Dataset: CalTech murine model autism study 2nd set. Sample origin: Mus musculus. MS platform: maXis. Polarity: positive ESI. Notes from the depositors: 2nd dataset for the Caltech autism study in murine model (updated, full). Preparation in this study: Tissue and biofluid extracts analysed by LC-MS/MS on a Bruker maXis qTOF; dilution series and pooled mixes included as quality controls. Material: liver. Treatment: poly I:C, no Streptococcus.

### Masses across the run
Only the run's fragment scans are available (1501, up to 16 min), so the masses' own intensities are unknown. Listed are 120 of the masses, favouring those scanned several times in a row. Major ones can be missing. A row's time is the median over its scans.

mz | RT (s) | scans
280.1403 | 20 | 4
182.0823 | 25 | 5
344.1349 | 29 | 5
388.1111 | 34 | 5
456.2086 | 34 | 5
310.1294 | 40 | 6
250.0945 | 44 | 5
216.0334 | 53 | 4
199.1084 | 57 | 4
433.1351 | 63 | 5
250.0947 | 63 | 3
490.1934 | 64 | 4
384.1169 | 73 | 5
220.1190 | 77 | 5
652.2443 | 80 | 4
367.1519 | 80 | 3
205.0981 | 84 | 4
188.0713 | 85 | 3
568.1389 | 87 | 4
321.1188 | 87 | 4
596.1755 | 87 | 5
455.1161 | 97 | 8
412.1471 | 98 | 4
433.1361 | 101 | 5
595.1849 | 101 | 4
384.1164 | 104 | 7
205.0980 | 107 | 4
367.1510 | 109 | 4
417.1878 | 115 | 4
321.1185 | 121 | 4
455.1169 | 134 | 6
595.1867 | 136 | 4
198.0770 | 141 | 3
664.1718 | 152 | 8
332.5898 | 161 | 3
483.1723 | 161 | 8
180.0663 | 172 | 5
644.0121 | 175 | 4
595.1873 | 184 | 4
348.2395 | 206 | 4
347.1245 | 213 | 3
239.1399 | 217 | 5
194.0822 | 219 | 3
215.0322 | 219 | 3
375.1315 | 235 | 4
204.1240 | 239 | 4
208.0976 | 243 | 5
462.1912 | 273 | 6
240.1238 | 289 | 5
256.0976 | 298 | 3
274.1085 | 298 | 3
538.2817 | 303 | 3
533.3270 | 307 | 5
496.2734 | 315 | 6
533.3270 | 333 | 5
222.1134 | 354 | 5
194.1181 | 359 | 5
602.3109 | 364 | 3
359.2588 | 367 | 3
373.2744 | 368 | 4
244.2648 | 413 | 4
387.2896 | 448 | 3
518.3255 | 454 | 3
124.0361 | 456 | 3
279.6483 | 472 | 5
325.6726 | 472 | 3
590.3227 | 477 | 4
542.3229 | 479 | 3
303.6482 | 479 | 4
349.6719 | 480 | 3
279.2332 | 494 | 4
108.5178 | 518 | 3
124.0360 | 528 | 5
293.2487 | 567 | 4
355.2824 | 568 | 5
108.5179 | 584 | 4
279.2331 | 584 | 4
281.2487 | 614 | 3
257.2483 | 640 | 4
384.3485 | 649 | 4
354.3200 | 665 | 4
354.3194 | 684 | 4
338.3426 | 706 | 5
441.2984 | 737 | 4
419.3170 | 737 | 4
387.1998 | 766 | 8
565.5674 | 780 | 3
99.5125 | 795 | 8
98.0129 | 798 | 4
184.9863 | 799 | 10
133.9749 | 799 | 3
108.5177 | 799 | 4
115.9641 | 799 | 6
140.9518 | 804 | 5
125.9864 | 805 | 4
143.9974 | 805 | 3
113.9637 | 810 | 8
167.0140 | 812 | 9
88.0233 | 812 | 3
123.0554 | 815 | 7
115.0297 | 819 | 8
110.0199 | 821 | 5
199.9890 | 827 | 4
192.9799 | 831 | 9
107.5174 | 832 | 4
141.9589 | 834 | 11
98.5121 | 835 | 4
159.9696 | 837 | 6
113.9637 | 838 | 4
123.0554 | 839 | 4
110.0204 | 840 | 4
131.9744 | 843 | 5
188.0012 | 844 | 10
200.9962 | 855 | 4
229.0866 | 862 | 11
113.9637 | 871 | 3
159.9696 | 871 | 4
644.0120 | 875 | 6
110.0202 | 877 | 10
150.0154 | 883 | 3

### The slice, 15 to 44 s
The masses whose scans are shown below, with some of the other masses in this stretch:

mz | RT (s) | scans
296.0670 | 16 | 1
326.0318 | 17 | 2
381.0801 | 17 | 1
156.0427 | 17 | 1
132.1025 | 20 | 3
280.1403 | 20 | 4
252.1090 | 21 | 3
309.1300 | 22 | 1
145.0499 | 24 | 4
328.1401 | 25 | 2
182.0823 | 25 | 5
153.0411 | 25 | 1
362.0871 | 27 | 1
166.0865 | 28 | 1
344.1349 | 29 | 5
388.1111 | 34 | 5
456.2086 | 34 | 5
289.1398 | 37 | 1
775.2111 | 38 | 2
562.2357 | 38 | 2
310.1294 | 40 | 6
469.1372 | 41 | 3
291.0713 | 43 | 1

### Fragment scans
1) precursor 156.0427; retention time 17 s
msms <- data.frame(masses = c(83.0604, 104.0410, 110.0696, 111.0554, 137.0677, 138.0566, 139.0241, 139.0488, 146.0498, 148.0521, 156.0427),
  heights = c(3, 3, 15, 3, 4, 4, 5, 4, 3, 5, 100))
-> No confident formula. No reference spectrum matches.

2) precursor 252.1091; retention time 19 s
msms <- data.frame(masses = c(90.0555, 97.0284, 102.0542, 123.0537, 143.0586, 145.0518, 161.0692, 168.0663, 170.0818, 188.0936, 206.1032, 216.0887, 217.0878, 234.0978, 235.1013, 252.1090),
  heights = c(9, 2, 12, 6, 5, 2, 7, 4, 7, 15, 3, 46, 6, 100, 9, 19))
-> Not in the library, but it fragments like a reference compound (CC(C)CC(NC(C=O)C(O)C(O)C(O)CO)C(=O)O) offset by -42.0470 = -C3H6. Likely C9H17NO7, observed as [M+H]+. The formula is firmer than the structure.
Assigned peaks: 252.1090: C9H18NO7+ precursor; 234.0978: C9H16NO6+; 216.0887: C9H14NO5+; 206.1032: C8H16NO5+; 188.0936: C8H14NO4+; 170.0818: C8H12NO3+; 168.0663: C8H10NO3+; 97.0284: C5H5O2+; 90.0555: C3H8NO2+

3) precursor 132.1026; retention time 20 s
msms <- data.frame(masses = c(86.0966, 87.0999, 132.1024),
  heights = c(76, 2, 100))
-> C6H14NO2+; most likely C6H13NO2 as [M+H]+. No structure assigned. Class: Carboxylic acids and derivatives.
Assigned peaks: 132.1024: C6H14NO2+ precursor; 86.0966: C5H12N+
Ranked candidates for C6H13NO2 [M+H]+: 2-(propylamino)propanoic acid, CCCNC(C)C(=O)O, p=10%; Leucine, CC(C)CC(N)C(=O)O, p=9%; something else, p=81%

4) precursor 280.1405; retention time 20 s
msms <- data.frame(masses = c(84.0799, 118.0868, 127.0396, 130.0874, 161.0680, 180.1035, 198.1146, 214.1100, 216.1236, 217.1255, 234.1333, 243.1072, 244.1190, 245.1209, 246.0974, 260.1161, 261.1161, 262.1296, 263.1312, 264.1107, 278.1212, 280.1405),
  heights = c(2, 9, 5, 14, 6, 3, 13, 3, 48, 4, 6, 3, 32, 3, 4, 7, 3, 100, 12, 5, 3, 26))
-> C11H22NO7+; most likely C11H21NO7 as [M+H]+. No structure assigned. Class: Carboxylic acids and derivatives.
Assigned peaks: 280.1405: C11H22NO7+ precursor; 262.1296: C11H20NO6+; 244.1190: C11H18NO5+; 234.1333: C10H20NO5+; 216.1236: C10H18NO4+; 130.0874: C6H12NO2+; 127.0396: C6H7O3+; 118.0868: C5H12NO2+
Ranked candidates for C11H21NO7 [M+H]+: N-(1-Deoxy-1-fructosyl)valine, CC(C)C(NCC1(O)OC(CO)C(O)C1O)C(=O)O, p=15%; CC(C)C(NCC(=O)C(O)C(O)C(O)CO)C(=O)O, p=8%; N-(1-deoxy-fructopyranos-1-yl)-valine betaine, CC(C)C(NCC1(O)OCC(O)C(O)C1O)C(=O)O, p=7%; something else, p=70%

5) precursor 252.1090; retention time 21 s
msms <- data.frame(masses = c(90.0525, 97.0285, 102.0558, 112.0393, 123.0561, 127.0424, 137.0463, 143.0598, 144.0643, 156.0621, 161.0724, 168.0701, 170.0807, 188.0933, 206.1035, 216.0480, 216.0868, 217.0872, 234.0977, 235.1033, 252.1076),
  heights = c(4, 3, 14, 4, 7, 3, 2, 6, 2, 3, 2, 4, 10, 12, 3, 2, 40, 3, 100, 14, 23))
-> C9H18NO7+; most likely C9H17NO7 as [M+H]+. No structure assigned. Class: Carboxylic acids and derivatives.
Assigned peaks: 252.1076: C9H18NO7+ precursor; 234.0977: C9H16NO6+; 216.0868: C9H14NO5+; 188.0933: C8H14NO4+; 170.0807: C8H12NO3+; 102.0558: C4H8NO2+
Ranked candidates for C9H17NO7 [M+H]+: N-(1-Deoxy-1-fructosyl)alanine, CC(NCC1(O)OC(CO)C(O)C1O)C(=O)O, p=21%; N-(1-deoxy-fructopyranos-1-yl)-alanine betaine, CC(NCC1(O)OCC(O)C(O)C1O)C(=O)O, p=16%; CC(NC(C=O)C(O)C(O)C(O)CO)C(=O)O, p=14%; CC(NCC(=O)C(O)C(O)C(O)CO)C(=O)O, p=4%; something else, p=45%

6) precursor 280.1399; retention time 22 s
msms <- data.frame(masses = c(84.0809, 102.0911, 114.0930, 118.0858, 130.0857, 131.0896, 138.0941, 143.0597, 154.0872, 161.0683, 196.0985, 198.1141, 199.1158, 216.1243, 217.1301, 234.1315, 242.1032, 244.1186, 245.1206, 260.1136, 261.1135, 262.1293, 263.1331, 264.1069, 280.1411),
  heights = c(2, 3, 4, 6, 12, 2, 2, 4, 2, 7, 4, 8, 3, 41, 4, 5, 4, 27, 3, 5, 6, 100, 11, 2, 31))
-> C11H22NO7+; most likely C11H21NO7 as [M+H]+. No structure assigned. Class: Carboxylic acids and derivatives.
Assigned peaks: 280.1411: C11H22NO7+ precursor; 262.1293: C11H20NO6+; 244.1186: C11H18NO5+; 216.1243: C10H18NO4+; 198.1141: C10H16NO3+; 130.0857: C6H12NO2+; 118.0858: C5H12NO2+
Ranked candidates for C11H21NO7 [M+H]+: N-(1-Deoxy-1-fructosyl)valine, CC(C)C(NCC1(O)OC(CO)C(O)C1O)C(=O)O, p=15%; CC(C)C(NCC(=O)C(O)C(O)C(O)CO)C(=O)O, p=8%; N-(1-deoxy-fructopyranos-1-yl)-valine betaine, CC(C)C(NCC1(O)OCC(O)C(O)C1O)C(=O)O, p=7%; something else, p=70%

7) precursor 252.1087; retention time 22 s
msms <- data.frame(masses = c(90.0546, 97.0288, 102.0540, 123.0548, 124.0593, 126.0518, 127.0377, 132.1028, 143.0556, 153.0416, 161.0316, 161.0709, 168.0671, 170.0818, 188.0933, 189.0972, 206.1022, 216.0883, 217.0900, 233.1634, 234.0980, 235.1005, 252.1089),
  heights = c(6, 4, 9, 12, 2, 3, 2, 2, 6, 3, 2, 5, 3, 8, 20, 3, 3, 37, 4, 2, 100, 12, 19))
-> C9H18NO7+; most likely C9H17NO7 as [M+H]+. No structure assigned. Class: Carboxylic acids and derivatives.
Assigned peaks: 252.1089: C9H18NO7+ precursor; 234.0980: C9H16NO6+; 216.0883: C9H14NO5+; 188.0933: C8H14NO4+; 170.0818: C8H12NO3+; 102.0540: C4H8NO2+; 97.0288: C5H5O2+; 90.0546: C3H8NO2+
Ranked candidates for C9H17NO7 [M+H]+: N-(1-Deoxy-1-fructosyl)alanine, CC(NCC1(O)OC(CO)C(O)C1O)C(=O)O, p=21%; N-(1-deoxy-fructopyranos-1-yl)-alanine betaine, CC(NCC1(O)OCC(O)C(O)C1O)C(=O)O, p=16%; CC(NC(C=O)C(O)C(O)C(O)CO)C(=O)O, p=14%; CC(NCC(=O)C(O)C(O)C(O)CO)C(=O)O, p=4%; something else, p=45%

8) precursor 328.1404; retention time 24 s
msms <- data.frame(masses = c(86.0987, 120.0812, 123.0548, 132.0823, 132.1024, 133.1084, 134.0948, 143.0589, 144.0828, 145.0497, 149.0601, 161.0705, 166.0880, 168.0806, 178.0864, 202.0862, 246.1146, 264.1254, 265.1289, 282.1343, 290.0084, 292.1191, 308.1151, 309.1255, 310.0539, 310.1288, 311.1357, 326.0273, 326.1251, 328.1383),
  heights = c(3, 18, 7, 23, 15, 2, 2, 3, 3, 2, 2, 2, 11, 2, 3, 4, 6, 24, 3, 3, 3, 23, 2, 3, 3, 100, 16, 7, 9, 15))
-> C15H22NO7+; most likely C15H21NO7 as [M+H]+. No structure assigned. Class: Carboxylic acids and derivatives.
Assigned peaks: 328.1383: C15H22NO7+ precursor; 311.1357: C15H21NO6+•; 310.1288: C15H20NO6+; 292.1191: C15H18NO5+; 264.1254: C14H18NO4+; 246.1146: C14H16NO3+; 202.0862: C12H12NO2+; 132.1024: C6H14NO2+; 120.0812: C8H10N+

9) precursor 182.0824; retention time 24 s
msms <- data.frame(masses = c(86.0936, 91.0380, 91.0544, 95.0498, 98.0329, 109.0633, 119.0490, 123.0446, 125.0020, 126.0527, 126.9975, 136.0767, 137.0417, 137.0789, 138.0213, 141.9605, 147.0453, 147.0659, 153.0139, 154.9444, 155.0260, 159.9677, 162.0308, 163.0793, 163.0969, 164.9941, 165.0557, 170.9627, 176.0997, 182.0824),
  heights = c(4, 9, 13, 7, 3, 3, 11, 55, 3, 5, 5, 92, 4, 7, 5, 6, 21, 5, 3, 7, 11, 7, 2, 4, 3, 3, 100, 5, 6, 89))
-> Tentative: Tyrosine (C9H11NO3, [M+H]+), NC(Cc1ccc(O)cc1)C(=O)O, or a close isomer. Belongs to Organic acids and derivatives > Carboxylic acids and derivatives.
Assigned peaks: 182.0824: C9H12NO3+ precursor; 165.0557: C9H9O3+; 147.0453: C9H7O2+; 136.0767: C8H10NO+; 123.0446: C7H7O2+; 119.0490: C8H7O+; 95.0498: C6H7O+; 91.0544: C7H7+

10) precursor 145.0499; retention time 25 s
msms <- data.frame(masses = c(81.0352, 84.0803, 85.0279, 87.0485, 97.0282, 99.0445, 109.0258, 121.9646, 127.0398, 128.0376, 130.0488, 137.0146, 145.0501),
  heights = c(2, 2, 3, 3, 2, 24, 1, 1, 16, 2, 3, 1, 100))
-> Ion formula C6H9O4+; adduct and structure open.
Assigned peaks: 145.0501: C6H9O4+ precursor; 127.0398: C6H7O3+; 99.0445: C5H7O2+; 97.0282: C5H5O2+; 85.0279: C4H5O2+

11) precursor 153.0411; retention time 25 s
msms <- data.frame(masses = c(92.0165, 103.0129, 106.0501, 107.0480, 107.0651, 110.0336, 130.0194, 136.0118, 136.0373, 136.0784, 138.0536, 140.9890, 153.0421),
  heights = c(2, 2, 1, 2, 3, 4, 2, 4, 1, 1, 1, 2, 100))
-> C5H5N4O2+; most likely C5H4N4O2 as [M+H]+. No structure assigned.

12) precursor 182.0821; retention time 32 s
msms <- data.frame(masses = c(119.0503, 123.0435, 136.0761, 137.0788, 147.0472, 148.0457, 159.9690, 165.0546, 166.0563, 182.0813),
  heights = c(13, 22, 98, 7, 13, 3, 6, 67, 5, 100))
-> [M+H]+ of Tyrosine (C9H11NO3); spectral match. NC(Cc1ccc(O)cc1)C(=O)O. Belongs to Organic acids and derivatives / Carboxylic acids and derivatives.
Assigned peaks: 182.0813: C9H12NO3+ precursor; 165.0546: C9H9O3+; 136.0761: C8H10NO+; 123.0435: C7H7O2+; 119.0503: C8H7O+

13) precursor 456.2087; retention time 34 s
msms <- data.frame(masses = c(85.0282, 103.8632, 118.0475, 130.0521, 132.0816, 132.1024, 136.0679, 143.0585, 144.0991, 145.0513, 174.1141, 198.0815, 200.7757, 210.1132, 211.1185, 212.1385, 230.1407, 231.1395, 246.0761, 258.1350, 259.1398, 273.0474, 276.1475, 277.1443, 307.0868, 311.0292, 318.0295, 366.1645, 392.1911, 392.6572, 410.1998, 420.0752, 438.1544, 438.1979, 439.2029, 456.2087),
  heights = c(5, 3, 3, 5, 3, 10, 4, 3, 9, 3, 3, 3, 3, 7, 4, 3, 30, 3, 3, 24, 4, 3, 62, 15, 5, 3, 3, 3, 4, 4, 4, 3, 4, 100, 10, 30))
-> C18H34NO12+; most likely C18H33NO12 as [M+H]+. No structure assigned.
Assigned peaks: 438.1979: C18H32NO11+; 307.0868: C8H19O12+; 277.1443: C16H21O4+; 258.1350: C12H20NO5+; 230.1407: C11H20NO4+; 211.1185: C8H19O6+; 210.1132: C11H16NO3+; 132.1024: C6H14NO2+; 85.0282: C4H5O2+

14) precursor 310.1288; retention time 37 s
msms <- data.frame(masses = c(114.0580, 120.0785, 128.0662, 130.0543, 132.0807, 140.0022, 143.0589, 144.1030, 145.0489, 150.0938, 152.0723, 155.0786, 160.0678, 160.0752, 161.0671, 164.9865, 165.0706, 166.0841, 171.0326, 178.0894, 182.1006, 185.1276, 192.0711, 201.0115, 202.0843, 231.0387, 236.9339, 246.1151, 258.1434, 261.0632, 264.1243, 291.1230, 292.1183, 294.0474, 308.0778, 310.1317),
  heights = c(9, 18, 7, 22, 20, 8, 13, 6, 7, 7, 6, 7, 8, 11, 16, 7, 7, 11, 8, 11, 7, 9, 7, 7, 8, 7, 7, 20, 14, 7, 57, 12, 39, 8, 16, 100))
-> Ion formula C15H20NO6+; adduct and structure open.

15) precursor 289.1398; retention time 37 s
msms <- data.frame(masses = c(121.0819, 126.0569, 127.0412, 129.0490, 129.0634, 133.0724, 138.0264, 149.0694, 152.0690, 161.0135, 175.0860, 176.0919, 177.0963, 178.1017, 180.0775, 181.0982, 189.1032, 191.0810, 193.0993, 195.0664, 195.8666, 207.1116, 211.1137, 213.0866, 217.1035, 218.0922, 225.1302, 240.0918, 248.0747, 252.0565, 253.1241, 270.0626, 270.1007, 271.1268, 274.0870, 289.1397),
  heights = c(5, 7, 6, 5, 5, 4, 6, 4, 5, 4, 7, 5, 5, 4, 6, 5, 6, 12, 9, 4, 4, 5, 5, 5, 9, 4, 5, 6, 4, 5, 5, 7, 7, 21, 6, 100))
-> Tentative composition C12H21N2O6+.

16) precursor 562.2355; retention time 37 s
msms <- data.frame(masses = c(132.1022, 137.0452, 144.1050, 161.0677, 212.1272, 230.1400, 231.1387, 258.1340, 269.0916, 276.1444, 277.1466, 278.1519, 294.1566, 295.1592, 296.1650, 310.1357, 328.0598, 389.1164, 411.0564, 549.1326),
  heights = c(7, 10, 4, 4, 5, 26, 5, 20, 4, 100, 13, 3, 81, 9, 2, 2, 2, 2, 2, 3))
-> Formula candidates: C21H40NO16+, score 0.44. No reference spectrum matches.

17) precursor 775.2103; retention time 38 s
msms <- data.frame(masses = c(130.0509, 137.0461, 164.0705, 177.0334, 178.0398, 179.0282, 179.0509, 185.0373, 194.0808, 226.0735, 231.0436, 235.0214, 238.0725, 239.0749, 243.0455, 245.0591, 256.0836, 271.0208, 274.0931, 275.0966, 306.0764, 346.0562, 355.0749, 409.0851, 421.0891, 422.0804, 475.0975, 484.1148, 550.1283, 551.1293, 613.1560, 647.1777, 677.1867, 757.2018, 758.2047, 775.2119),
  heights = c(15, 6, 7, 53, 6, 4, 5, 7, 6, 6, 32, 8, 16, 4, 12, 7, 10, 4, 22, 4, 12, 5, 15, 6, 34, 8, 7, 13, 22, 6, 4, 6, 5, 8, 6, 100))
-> Tentative composition C26H43N6O17S2+.
Assigned peaks: 775.2119: C26H43N6O17S2+ precursor; 758.2047: C26H42N6O16S2+•; 757.2018: C26H41N6O16S2+; 194.0808: C10H12NO3+; 185.0373: C7H9N2O2S+; 179.0282: C8H7N2OS+; 164.0705: C9H10NO2+; 130.0509: C5H8NO3+
Ranked candidates for C26H42N6O17S2 [M+H]+: NC(CCC(=O)NC(CSSCC(NC(=O)CCC(NCC(=O)C(O)C(O)C(O)CO)C(=O)O)C(=O)NCC(=O)O)C(=O)NCC(=O)O)C(=O)O (in silico), p=17%; something else, p=83%

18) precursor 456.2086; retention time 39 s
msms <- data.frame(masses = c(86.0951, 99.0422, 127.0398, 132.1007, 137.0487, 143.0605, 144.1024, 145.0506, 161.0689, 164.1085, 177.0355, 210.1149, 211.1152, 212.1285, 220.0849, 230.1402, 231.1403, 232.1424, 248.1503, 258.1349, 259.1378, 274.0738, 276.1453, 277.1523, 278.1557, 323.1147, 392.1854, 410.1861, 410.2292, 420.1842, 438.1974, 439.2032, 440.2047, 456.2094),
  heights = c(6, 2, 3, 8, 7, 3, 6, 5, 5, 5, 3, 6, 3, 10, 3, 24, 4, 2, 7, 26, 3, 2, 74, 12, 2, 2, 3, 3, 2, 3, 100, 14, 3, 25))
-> C18H34NO12+; most likely C18H33NO12 as [M+H]+. No structure assigned.
Assigned peaks: 456.2094: C18H34NO12+ precursor; 438.1974: C18H32NO11+; 276.1453: C12H22NO6+; 258.1349: C12H20NO5+; 248.1503: C11H22NO5+; 230.1402: C11H20NO4+; 212.1285: C11H18NO3+; 164.1085: C10H14NO+; 145.0506: C6H9O4+; 144.1024: C7H14NO2+

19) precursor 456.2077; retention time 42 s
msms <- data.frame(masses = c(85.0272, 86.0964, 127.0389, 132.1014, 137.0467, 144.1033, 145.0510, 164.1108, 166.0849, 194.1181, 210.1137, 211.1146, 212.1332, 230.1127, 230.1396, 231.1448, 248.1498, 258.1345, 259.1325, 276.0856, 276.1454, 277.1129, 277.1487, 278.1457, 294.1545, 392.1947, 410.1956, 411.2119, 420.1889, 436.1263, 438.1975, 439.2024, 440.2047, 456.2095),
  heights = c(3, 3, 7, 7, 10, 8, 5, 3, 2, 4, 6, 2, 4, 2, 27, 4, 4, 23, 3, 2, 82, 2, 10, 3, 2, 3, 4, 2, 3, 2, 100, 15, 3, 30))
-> C18H34NO12+; most likely C18H33NO12 as [M+H]+. No structure assigned.
Assigned peaks: 456.2095: C18H34NO12+ precursor; 438.1975: C18H32NO11+; 276.1454: C12H22NO6+; 258.1345: C12H20NO5+; 230.1396: C11H20NO4+; 210.1137: C11H16NO3+; 194.1181: C11H16NO2+; 145.0510: C6H9O4+; 144.1033: C7H14NO2+; 132.1014: C6H14NO2+; 127.0389: C6H7O3+

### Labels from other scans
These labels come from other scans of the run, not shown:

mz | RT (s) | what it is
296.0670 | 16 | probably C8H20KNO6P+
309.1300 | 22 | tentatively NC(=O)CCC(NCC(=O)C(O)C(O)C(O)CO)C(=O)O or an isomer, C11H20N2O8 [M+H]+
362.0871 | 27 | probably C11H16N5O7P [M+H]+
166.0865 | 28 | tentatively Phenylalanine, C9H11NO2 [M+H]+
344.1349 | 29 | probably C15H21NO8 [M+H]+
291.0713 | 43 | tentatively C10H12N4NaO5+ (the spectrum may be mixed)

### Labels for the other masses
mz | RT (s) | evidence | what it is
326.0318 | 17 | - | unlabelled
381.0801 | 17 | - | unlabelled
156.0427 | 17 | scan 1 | unlabelled
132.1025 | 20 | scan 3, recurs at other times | probably C6H13NO2 [M+H]+ (perhaps background, or a peak's tail)
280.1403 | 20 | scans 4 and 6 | probably C11H21NO7 [M+H]+
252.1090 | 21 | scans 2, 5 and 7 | probably C9H17NO7 [M+H]+
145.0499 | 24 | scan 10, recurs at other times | C6H9O4+ (perhaps background, or a peak's tail)
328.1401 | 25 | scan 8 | probably C15H21NO7 [M+H]+
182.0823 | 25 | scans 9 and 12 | putatively Tyrosine, C9H11NO3 [M+H]+
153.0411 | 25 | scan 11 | probably C5H4N4O2 [M+H]+
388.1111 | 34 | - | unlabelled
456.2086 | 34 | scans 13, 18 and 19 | probably C18H33NO12 [M+H]+
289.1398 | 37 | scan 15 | tentatively C12H21N2O6+
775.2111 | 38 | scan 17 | tentatively C26H43N6O17S2+
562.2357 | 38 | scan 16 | unlabelled
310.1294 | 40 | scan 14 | probably C15H20NO6+
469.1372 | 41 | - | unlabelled